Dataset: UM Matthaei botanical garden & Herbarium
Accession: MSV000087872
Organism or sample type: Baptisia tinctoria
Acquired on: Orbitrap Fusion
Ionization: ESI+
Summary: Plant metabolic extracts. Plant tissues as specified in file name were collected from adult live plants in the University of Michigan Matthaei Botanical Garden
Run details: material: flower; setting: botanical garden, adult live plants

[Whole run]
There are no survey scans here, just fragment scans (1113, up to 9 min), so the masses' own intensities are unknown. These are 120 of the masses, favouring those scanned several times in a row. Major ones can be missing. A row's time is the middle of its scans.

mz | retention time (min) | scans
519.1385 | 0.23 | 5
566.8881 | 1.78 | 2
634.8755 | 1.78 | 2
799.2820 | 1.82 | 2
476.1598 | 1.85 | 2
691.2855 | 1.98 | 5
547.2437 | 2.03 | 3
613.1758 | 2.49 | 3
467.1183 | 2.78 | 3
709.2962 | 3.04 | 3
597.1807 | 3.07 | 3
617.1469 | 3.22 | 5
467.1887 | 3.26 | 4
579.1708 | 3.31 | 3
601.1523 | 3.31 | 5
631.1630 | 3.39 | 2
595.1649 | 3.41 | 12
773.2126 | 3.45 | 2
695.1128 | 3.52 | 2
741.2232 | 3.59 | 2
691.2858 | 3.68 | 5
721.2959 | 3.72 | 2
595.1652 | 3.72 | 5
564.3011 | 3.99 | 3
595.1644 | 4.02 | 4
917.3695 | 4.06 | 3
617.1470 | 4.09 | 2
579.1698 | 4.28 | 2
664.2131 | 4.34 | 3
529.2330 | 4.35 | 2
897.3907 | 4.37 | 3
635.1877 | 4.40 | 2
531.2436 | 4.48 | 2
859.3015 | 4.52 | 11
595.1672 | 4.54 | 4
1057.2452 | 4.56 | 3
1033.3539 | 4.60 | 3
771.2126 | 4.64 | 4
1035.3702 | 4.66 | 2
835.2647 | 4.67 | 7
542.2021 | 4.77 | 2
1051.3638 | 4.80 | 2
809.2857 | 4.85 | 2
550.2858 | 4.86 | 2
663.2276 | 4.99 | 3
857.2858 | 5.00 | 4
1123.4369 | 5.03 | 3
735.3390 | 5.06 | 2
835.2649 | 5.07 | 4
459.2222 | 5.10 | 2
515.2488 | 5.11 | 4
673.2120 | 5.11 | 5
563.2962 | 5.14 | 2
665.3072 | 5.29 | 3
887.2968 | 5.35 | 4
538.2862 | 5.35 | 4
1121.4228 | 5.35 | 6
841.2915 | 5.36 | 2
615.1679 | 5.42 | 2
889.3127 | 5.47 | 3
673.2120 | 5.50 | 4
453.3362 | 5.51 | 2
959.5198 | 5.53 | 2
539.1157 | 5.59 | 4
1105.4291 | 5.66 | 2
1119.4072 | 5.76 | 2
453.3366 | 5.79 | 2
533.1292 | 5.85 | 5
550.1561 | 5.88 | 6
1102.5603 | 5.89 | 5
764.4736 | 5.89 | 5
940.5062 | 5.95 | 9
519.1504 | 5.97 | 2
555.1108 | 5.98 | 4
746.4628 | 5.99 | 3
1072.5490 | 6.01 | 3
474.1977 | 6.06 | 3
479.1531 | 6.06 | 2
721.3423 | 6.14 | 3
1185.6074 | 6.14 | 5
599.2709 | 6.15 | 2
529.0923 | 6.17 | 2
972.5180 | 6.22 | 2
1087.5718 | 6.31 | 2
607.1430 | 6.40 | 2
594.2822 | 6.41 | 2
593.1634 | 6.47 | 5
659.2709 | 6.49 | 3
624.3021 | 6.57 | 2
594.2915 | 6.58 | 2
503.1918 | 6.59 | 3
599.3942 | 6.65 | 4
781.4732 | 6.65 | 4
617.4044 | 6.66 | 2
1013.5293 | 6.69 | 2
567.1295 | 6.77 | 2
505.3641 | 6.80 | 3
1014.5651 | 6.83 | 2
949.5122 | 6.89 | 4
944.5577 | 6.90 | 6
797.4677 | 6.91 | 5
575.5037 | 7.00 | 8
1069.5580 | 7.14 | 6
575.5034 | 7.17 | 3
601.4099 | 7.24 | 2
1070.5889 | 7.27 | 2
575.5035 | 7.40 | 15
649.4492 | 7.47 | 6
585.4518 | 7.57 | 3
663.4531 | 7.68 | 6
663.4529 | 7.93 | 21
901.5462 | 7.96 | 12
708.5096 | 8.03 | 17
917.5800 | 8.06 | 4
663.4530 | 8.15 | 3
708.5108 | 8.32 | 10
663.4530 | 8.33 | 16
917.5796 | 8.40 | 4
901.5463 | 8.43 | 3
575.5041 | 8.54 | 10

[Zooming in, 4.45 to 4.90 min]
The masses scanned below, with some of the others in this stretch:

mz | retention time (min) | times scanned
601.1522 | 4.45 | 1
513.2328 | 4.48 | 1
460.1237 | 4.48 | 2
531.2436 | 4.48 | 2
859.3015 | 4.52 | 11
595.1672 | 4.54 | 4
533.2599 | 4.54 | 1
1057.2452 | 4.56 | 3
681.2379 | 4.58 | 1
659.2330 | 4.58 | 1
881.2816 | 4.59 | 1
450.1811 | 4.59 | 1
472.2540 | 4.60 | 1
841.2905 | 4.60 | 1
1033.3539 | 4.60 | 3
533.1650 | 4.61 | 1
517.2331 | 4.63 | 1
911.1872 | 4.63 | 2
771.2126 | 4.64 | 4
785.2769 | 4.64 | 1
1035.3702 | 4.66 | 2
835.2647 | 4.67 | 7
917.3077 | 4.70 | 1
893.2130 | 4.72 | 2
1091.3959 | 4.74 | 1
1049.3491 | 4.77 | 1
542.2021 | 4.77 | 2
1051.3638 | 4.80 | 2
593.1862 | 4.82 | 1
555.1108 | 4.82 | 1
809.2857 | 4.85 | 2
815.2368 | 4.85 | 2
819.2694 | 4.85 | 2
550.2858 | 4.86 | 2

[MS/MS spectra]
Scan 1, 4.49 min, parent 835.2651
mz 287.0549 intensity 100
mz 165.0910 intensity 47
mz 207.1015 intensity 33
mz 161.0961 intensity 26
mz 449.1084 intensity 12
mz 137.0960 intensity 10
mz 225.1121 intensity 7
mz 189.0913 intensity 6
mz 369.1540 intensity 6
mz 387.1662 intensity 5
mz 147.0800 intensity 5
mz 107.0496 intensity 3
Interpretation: Likely formula C39H46O20 ([M+H]+, ion C39H47O20+). Confidence 0.76.
Assigned peaks:
  137.0960 C9H13O+
  147.0800 C10H11O+
  161.0961 C11H13O+
  165.0910 C10H13O2+
  189.0913 C12H13O2+
  207.1015 C12H15O3+
  225.1121 C12H17O4+
  287.0549 C15H11O6+
  369.1540 C18H25O8+
  449.1084 C21H21O11+

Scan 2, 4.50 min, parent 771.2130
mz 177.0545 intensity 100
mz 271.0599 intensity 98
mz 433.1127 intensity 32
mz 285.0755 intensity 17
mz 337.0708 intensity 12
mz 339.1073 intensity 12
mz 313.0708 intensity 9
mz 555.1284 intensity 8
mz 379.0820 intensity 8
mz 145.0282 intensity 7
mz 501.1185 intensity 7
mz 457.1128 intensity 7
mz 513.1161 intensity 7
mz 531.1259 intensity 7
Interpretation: Composition C37H39O18+; not identified further. Confidence 1.00.
Assigned peaks:
  145.0282 C9H5O2+
  177.0545 C10H9O3+
  271.0599 C15H11O5+
  285.0755 C16H13O5+
  313.0708 C17H13O6+
  337.0708 C19H13O6+
  339.1073 C16H19O8+
  379.0820 C21H15O7+
  433.1127 C21H21O10+
  457.1128 C23H21O10+
  501.1185 C28H21O9+

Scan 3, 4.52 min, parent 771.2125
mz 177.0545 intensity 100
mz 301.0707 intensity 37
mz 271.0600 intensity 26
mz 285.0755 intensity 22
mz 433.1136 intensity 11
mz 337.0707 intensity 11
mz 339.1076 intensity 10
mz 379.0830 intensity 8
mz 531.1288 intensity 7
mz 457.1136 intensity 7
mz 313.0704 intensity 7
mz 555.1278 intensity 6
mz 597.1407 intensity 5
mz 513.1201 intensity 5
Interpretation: Composition C37H39O18+; not identified further. Confidence 1.00.
Assigned peaks:
  177.0545 C10H9O3+
  271.0600 C15H11O5+
  285.0755 C16H13O5+
  301.0707 C16H13O6+
  313.0704 C17H13O6+
  337.0707 C19H13O6+
  339.1076 C16H19O8+
  433.1136 C21H21O10+
  457.1136 C23H21O10+
  531.1288 C29H23O10+

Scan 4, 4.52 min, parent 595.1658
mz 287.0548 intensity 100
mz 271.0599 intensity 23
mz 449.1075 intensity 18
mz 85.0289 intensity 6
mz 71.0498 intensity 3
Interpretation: Composition C27H31O15+; not identified further. Confidence 1.00. Class: Flavonoids.
Assigned peaks:
  85.0289 C4H5O2+
  271.0599 C15H11O5+
  287.0548 C15H11O6+
  449.1075 C21H21O11+

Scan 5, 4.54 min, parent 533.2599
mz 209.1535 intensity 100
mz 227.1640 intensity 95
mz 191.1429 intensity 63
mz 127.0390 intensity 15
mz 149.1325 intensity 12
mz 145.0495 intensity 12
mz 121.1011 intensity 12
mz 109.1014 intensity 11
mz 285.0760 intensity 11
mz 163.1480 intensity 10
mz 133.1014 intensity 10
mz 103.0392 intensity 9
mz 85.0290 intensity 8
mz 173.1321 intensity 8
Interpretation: Likely formula C25H40O12 ([M+H]+, ion C25H41O12+). Confidence 0.96.
Assigned peaks:
  85.0290 C4H5O2+
  103.0392 C4H7O3+
  109.1014 C8H13+
  121.1011 C9H13+
  127.0390 C6H7O3+
  133.1014 C10H13+
  145.0495 C6H9O4+
  149.1325 C11H17+
  163.1480 C12H19+
  173.1321 C13H17+
  191.1429 C13H19O+
  209.1535 C13H21O2+
  227.1640 C13H23O3+
  285.0760 C16H13O5+

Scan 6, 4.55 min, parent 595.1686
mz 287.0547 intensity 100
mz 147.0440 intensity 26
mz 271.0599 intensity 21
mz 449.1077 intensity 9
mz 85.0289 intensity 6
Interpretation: Formula candidates: C24H35O15S+ 0.09. Low-mass fragments fit 85.0289 C4H5O2+.

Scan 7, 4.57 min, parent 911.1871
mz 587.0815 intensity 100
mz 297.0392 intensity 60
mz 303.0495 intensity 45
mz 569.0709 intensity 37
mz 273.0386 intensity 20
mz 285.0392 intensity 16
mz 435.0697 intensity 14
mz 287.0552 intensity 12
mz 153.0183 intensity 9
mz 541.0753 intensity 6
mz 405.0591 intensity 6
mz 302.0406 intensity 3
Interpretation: Likely formula C42H38O23 ([M+H]+, ion C42H39O23+). Confidence 0.79. Class: Flavonoids.
Assigned peaks:
  153.0183 C7H5O4+
  273.0386 C14H9O6+
  285.0392 C15H9O6+
  287.0552 C15H11O6+
  297.0392 C16H9O6+
  303.0495 C15H11O7+
  435.0697 C23H15O9+
  541.0753 C29H17O11+
  569.0709 C30H17O12+
  587.0815 C30H19O13+

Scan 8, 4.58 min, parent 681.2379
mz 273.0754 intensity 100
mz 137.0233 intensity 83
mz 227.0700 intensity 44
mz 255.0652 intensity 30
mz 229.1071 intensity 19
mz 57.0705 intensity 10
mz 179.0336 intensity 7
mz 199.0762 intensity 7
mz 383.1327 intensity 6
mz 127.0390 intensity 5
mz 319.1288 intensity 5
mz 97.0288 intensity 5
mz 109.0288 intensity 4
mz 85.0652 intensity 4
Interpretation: Ion formula probably C32H41O16+. Confidence 0.61.
Assigned peaks:
  57.0705 C4H9+
  97.0288 C5H5O2+
  127.0390 C6H7O3+
  137.0233 C7H5O3+
  179.0336 C9H7O4+
  199.0762 C13H11O2+
  227.0700 C14H11O3+
  229.1071 C11H17O5+
  255.0652 C15H11O4+
  273.0754 C15H13O5+
  383.1327 C18H23O9+

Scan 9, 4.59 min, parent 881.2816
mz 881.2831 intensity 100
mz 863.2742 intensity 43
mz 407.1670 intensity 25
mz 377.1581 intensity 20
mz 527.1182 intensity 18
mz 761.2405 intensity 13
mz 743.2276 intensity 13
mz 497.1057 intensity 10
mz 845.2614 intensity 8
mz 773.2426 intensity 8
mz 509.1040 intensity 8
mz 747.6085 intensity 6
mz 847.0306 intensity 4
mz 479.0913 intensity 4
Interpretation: Likely formula C42H50O19 ([M+Na]+, ion C42H50NaO19+). Another ion of the same compound would help confirm this. Confidence 0.72.
Assigned peaks:
  377.1581 C18H26NaO7+
  407.1670 C19H28NaO8+
  497.1057 C23H22NaO11+
  509.1040 C24H22NaO11+
  527.1182 C26H23O12+
  761.2405 C38H42NaO15+
  863.2742 C42H48NaO18+ (H2O lost)
  881.2831 C42H50NaO19+ (precursor)

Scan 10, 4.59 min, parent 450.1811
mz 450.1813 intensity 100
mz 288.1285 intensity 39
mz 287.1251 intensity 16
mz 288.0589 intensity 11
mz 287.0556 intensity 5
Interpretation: Ion formula probably C21H30NaO9+. What was isolated is the M+1 isotope of that ion.

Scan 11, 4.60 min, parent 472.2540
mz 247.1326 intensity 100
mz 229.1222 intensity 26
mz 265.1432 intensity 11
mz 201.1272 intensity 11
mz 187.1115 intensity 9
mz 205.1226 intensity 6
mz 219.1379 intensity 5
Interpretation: Likely formula C23H34O9 ([M+NH4]+, ion C23H38NO9+). Confidence 0.97.
Assigned peaks:
  187.1115 C13H15O+
  201.1272 C14H17O+
  205.1226 C13H17O2+
  219.1379 C14H19O2+
  229.1222 C15H17O2+
  247.1326 C15H19O3+
  265.1432 C15H21O4+

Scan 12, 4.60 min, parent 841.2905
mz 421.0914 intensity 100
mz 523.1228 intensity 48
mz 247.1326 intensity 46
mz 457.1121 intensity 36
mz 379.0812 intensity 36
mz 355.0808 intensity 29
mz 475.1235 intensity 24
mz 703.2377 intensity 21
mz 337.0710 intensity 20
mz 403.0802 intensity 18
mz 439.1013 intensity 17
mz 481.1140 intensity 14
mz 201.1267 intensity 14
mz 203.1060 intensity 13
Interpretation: Likely formula C42H48O18 ([M+H]+, ion C42H49O18+). Confidence 0.75.
Assigned peaks:
  201.1267 C14H17O+
  203.1060 C13H15O2+
  247.1326 C15H19O3+
  337.0710 C19H13O6+
  355.0808 C19H15O7+
  379.0812 C21H15O7+
  403.0802 C23H15O7+
  421.0914 C23H17O8+
  439.1013 C23H19O9+
  457.1121 C23H21O10+
  475.1235 C23H23O11+
  481.1140 C25H21O10+
  523.1228 C27H23O11+
  703.2377 C38H39O13+

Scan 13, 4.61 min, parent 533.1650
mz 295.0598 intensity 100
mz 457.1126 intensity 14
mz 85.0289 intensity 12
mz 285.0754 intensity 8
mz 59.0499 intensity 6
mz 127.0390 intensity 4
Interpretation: Likely formula C26H28O12 ([M+H]+, ion C26H29O12+). Confidence 0.85.
Assigned peaks:
  59.0499 C3H7O+
  85.0289 C4H5O2+
  127.0390 C6H7O3+
  285.0754 C16H13O5+
  295.0598 C17H11O5+
  457.1126 C23H21O10+ (C3H8O2 lost)

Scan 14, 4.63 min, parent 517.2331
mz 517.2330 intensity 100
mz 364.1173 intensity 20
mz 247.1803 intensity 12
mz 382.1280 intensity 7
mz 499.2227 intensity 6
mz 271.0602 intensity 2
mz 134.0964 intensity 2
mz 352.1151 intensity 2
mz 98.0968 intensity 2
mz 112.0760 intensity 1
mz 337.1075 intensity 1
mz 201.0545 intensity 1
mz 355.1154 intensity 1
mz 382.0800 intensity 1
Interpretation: Ion formula probably C30H33N2O6+. Confidence 0.51.
Assigned peaks:
  98.0968 C6H12N+
  112.0760 C6H10NO+
  134.0964 C9H12N+
  201.0545 C12H9O3+
  247.1803 C15H23N2O+
  271.0602 C15H11O5+
  337.1075 C20H17O5+
  364.1173 C21H18NO5+
  382.1280 C21H20NO6+
  499.2227 C30H31N2O5+ (H2O lost)
  517.2330 C30H33N2O6+ (precursor)

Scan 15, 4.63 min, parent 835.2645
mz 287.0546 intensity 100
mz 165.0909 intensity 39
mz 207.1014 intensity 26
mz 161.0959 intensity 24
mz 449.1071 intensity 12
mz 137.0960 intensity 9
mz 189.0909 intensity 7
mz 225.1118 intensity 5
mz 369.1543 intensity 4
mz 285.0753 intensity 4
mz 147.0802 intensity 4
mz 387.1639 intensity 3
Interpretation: Likely formula C39H46O20 ([M+H]+, ion C39H47O20+). Confidence 0.76.
Assigned peaks:
  137.0960 C9H13O+
  161.0959 C11H13O+
  165.0909 C10H13O2+
  189.0909 C12H13O2+
  207.1014 C12H15O3+
  225.1118 C12H17O4+
  287.0546 C15H11O6+
  369.1543 C18H25O8+
  449.1071 C21H21O11+

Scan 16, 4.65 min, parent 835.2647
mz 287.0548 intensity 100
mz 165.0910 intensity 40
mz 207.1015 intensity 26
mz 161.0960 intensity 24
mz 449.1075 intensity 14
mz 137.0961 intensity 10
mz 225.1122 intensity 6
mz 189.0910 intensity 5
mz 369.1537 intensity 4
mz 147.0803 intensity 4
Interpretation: Likely formula C39H46O20 ([M+H]+, ion C39H47O20+). Confidence 0.76.
Assigned peaks:
  137.0961 C9H13O+
  161.0960 C11H13O+
  165.0910 C10H13O2+
  189.0910 C12H13O2+
  207.1015 C12H15O3+
  225.1122 C12H17O4+
  287.0548 C15H11O6+
  369.1537 C18H25O8+
  449.1075 C21H21O11+

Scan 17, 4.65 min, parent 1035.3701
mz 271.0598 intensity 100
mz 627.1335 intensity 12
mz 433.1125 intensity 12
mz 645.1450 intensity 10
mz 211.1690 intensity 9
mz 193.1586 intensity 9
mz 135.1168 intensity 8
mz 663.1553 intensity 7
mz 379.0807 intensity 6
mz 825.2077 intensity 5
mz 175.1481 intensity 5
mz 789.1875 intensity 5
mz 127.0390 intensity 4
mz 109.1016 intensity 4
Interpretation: Ion formula probably C48H60N4NaO20+. Another ion of the same compound would help confirm this. Confidence 0.56.
Assigned peaks:
  109.1016 C8H13+
  127.0390 C6H7O3+
  135.1168 C10H15+
  175.1481 C13H19+
  193.1586 C13H21O+
  211.1690 C13H23O2+

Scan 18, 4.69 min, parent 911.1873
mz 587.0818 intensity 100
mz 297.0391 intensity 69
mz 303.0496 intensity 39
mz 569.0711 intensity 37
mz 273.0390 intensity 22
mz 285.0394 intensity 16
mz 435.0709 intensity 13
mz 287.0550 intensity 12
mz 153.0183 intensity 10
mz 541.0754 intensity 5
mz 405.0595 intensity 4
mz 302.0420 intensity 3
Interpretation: Likely formula C42H38O23 ([M+H]+, ion C42H39O23+). Confidence 0.79.
Assigned peaks:
  153.0183 C7H5O4+
  273.0390 C14H9O6+
  285.0394 C15H9O6+
  287.0550 C15H11O6+
  297.0391 C16H9O6+
  303.0496 C15H11O7+
  435.0709 C23H15O9+
  541.0754 C29H17O11+
  569.0711 C30H17O12+
  587.0818 C30H19O13+

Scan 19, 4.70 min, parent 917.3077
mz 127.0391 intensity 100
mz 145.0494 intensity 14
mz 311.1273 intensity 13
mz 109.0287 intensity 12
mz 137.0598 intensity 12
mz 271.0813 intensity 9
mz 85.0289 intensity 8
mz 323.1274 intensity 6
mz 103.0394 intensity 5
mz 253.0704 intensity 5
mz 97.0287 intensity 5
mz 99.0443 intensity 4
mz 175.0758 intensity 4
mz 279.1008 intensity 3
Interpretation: Low-mass fragments fit 145.0494 C6H9O4+, 137.0598 C8H9O2+, 127.0391 C6H7O3+, 109.0287 C6H5O2+, 85.0289 C4H5O2+.

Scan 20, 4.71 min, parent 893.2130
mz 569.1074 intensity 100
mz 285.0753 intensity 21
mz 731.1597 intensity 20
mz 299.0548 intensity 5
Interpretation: Likely formula C43H40O21 ([M+H]+, ion C43H41O21+). Confidence 0.90. Class: Flavonoids.
Assigned peaks:
  285.0753 C16H13O5+
  299.0548 C16H11O6+
  569.1074 C31H21O11+
  731.1597 C37H31O16+
Candidates for C43H40O21 [M+H]+, with the chance of each:
  0.12 COc1cc(-c2cc(=O)c3c(O)cc(OC4OC(CO)C(O)C(O)C4O)cc3o2)ccc1Oc1cc(-c2cc(=O)c3c(O)cc(OC4OC(CO)C(O)C(O)C4O)cc3o2)ccc1O (in silico)
  0.88 something else

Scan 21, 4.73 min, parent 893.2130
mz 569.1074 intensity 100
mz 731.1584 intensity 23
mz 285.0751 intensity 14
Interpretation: Likely formula C43H40O21 ([M+H]+, ion C43H41O21+). Confidence 0.90. Class: Flavonoids.
Assigned peaks:
  285.0751 C16H13O5+
  569.1074 C31H21O11+
  731.1584 C37H31O16+
Candidates for C43H40O21 [M+H]+, with the chance of each:
  0.12 COc1cc(-c2cc(=O)c3c(O)cc(OC4OC(CO)C(O)C(O)C4O)cc3o2)ccc1Oc1cc(-c2cc(=O)c3c(O)cc(OC4OC(CO)C(O)C(O)C4O)cc3o2)ccc1O (in silico)
  0.88 something else

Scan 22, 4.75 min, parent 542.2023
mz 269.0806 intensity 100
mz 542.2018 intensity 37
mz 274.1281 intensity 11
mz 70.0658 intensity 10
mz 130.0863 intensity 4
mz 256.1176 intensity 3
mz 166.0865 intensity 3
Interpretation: Composition C28H32NO10+; not identified further. Confidence 0.99. Class: Isoflavonoids.
Assigned peaks:
  70.0658 C4H8N+
  269.0806 C16H13O4+
  274.1281 C12H20NO6+
  542.2018 C28H32NO10+ (precursor)

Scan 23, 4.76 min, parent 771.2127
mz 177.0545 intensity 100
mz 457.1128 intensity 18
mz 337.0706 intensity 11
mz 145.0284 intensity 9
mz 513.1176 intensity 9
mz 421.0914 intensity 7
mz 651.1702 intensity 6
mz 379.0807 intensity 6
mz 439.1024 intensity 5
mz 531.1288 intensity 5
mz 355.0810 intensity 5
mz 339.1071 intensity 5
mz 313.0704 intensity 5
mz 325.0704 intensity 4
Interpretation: Composition C37H39O18+; not identified further. Confidence 1.00.
Assigned peaks:
  145.0284 C9H5O2+
  177.0545 C10H9O3+
  313.0704 C17H13O6+
  325.0704 C18H13O6+
  337.0706 C19H13O6+
  339.1071 C16H19O8+
  355.0810 C19H15O7+
  379.0807 C21H15O7+
  421.0914 C23H17O8+
  439.1024 C23H19O9+
  457.1128 C23H21O10+
  513.1176 C29H21O9+
  531.1288 C29H23O10+
  651.1702 C33H31O14+

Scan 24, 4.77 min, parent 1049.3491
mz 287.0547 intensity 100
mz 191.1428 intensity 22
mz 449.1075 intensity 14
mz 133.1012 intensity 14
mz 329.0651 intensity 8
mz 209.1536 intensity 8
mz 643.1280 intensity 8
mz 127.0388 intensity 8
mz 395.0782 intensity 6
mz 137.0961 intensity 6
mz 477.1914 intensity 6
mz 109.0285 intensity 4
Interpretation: Low-mass fragments fit 137.0961 C9H13O+, 133.1012 C10H13+, 127.0388 C6H7O3+.

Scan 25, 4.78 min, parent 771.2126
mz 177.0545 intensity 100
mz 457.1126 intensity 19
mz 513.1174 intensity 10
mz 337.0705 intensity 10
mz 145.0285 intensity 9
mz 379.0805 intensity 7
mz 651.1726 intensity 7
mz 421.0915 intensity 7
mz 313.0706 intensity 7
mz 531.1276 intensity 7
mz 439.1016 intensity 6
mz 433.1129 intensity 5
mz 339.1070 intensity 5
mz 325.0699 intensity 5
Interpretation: Composition C37H39O18+; not identified further. Confidence 1.00.
Assigned peaks:
  145.0285 C9H5O2+
  177.0545 C10H9O3+
  313.0706 C17H13O6+
  325.0699 C18H13O6+
  337.0705 C19H13O6+
  339.1070 C16H19O8+
  379.0805 C21H15O7+
  421.0915 C23H17O8+
  433.1129 C21H21O10+
  439.1016 C23H19O9+
  457.1126 C23H21O10+
  513.1174 C29H21O9+
  531.1276 C29H23O10+
  651.1726 C33H31O14+

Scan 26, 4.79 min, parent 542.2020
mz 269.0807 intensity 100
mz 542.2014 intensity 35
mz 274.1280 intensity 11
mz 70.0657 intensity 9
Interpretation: Composition C28H32NO10+; not identified further. Confidence 0.99.
Assigned peaks:
  70.0657 C4H8N+
  269.0807 C16H13O4+
  274.1280 C12H20NO6+
  542.2014 C28H32NO10+ (precursor)

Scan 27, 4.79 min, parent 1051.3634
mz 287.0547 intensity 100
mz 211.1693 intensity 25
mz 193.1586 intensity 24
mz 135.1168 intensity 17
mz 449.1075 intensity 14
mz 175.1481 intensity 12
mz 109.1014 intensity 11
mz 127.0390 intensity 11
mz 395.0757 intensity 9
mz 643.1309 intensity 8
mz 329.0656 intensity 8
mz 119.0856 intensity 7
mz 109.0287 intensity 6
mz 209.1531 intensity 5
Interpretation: Low-mass fragments fit 135.1168 C10H15+, 127.0390 C6H7O3+, 119.0856 C9H11+, 109.1014 C8H13+, 109.0287 C6H5O2+.

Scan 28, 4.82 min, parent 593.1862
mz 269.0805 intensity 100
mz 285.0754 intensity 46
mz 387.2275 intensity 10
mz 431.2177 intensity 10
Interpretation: Composition C28H33O14+; not identified further. Confidence 0.99.
Assigned peaks:
  269.0805 C16H13O4+
  285.0754 C16H13O5+
Candidates for C28H32O14 [M+H]+, with the chance of each:
  0.28 COc1ccc(-c2coc3cc(OC4OC(CO)C(O)C(OC5OC(CO)C(O)C(O)C5O)C4O)ccc3c2=O)cc1
  0.07 COc1ccc(-c2coc3cc(OC4OC(COC5OC(CO)C(O)C(O)C5O)C(O)C(O)C4O)ccc3c2=O)cc1
  0.65 something else

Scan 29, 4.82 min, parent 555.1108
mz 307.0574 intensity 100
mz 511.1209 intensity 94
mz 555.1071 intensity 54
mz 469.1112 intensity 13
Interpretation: Formula candidates: C25H24NaO13+ 0.71; C22H28KO14+ 0.19. If right, neutral C25H24O13, [M+Na]+. Assuming C25H24NaO13+: fragment formulas: 511.1209 C24H24NaO11+, 469.1112 C22H22NaO10+, 307.0574 C16H12NaO5+. Mass differences fit CO2 to 511.1209, C3H2O3 to 469.1112.

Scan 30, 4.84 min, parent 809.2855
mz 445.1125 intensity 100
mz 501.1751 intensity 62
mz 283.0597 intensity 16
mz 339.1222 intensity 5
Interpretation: Likely formula C38H48O19 ([M+H]+, ion C38H49O19+). Confidence 0.94.
Assigned peaks:
  283.0597 C16H11O5+
  339.1222 C20H19O5+
  445.1125 C22H21O10+
  501.1751 C26H29O10+

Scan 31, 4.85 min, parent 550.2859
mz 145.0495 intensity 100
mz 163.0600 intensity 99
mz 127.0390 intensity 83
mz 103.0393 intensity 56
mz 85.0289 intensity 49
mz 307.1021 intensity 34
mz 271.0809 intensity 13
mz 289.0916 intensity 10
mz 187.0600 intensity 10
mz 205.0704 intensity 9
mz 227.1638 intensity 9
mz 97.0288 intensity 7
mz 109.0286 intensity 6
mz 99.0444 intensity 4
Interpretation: Likely formula C25H40O12 ([M+NH4]+, ion C25H44NO12+). Confidence 1.00.
Assigned peaks:
  85.0289 C4H5O2+
  97.0288 C5H5O2+
  103.0393 C4H7O3+
  109.0286 C6H5O2+
  127.0390 C6H7O3+
  145.0495 C6H9O4+
  163.0600 C6H11O5+
  187.0600 C8H11O5+
  205.0704 C8H13O6+
  227.1638 C13H23O3+
  271.0809 C12H15O7+
  289.0916 C12H17O8+
  307.1021 C12H19O9+

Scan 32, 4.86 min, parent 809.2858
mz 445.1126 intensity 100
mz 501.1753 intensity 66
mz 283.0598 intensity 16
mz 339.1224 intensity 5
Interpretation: Likely formula C38H48O19 ([M+H]+, ion C38H49O19+). Confidence 0.94.
Assigned peaks:
  283.0598 C16H11O5+
  339.1224 C20H19O5+
  445.1126 C22H21O10+
  501.1753 C26H29O10+

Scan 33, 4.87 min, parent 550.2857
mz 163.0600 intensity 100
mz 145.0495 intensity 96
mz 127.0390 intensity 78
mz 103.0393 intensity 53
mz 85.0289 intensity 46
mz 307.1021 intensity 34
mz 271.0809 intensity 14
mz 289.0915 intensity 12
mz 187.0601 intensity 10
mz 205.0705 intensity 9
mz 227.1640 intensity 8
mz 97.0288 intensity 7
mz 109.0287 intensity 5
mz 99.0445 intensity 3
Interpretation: Likely formula C25H40O12 ([M+NH4]+, ion C25H44NO12+). Confidence 1.00.
Assigned peaks:
  85.0289 C4H5O2+
  97.0288 C5H5O2+
  103.0393 C4H7O3+
  109.0287 C6H5O2+
  127.0390 C6H7O3+
  145.0495 C6H9O4+
  163.0600 C6H11O5+
  187.0601 C8H11O5+
  205.0705 C8H13O6+
  227.1640 C13H23O3+
  271.0809 C12H15O7+
  289.0915 C12H17O8+
  307.1021 C12H19O9+

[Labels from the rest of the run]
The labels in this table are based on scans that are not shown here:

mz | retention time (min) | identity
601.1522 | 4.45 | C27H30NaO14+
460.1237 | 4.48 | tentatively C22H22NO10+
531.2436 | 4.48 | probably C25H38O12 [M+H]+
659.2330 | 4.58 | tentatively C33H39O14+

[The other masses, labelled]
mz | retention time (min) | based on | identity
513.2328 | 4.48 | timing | probably [M+H-H2O]+ of the molecule that gives 531.2436 (C25H38O12)
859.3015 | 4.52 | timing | probably [M+H]+ of the molecule that gives 881.2816 (C42H50O19)
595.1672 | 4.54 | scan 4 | C27H31O15+
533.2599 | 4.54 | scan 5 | probably C25H40O12 [M+H]+
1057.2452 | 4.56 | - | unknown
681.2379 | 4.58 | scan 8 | tentatively C32H41O16+
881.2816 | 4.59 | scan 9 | probably C42H50O19 [M+Na]+
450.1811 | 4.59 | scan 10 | perhaps an isotope peak of C21H30NaO9+
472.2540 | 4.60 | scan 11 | probably C23H34O9 [M+NH4]+
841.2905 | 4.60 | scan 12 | probably C42H48O18 [M+H]+
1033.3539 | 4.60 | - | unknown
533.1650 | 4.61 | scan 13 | probably C26H28O12 [M+H]+
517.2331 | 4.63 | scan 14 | tentatively C30H33N2O6+
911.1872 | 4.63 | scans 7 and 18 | probably C42H38O23 [M+H]+
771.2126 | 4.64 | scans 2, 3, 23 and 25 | C37H39O18+
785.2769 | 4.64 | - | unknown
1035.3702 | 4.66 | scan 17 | tentatively C48H60N4NaO20+
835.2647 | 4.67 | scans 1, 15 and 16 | probably C39H46O20 [M+H]+
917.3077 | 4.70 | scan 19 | unknown
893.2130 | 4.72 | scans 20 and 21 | probably C43H40O21 [M+H]+
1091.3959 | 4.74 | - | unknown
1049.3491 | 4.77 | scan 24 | unknown
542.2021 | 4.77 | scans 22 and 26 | C28H32NO10+
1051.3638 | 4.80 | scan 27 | unknown
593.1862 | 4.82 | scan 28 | C28H33O14+
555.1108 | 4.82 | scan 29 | unknown
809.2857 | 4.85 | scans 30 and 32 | probably C38H48O19 [M+H]+
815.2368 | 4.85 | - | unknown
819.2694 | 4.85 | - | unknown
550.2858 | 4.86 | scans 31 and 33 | probably C25H40O12 [M+NH4]+

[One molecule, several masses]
- At 4.48 min, 2 masses probably come from one molecule, C25H38O12: 531.2436 [M+H]+ and 513.2328 [M+H-H2O]+.
- At 4.59 min, 2 masses probably come from one molecule, C42H50O19: 881.2816 [M+Na]+ and 859.3015 [M+H]+.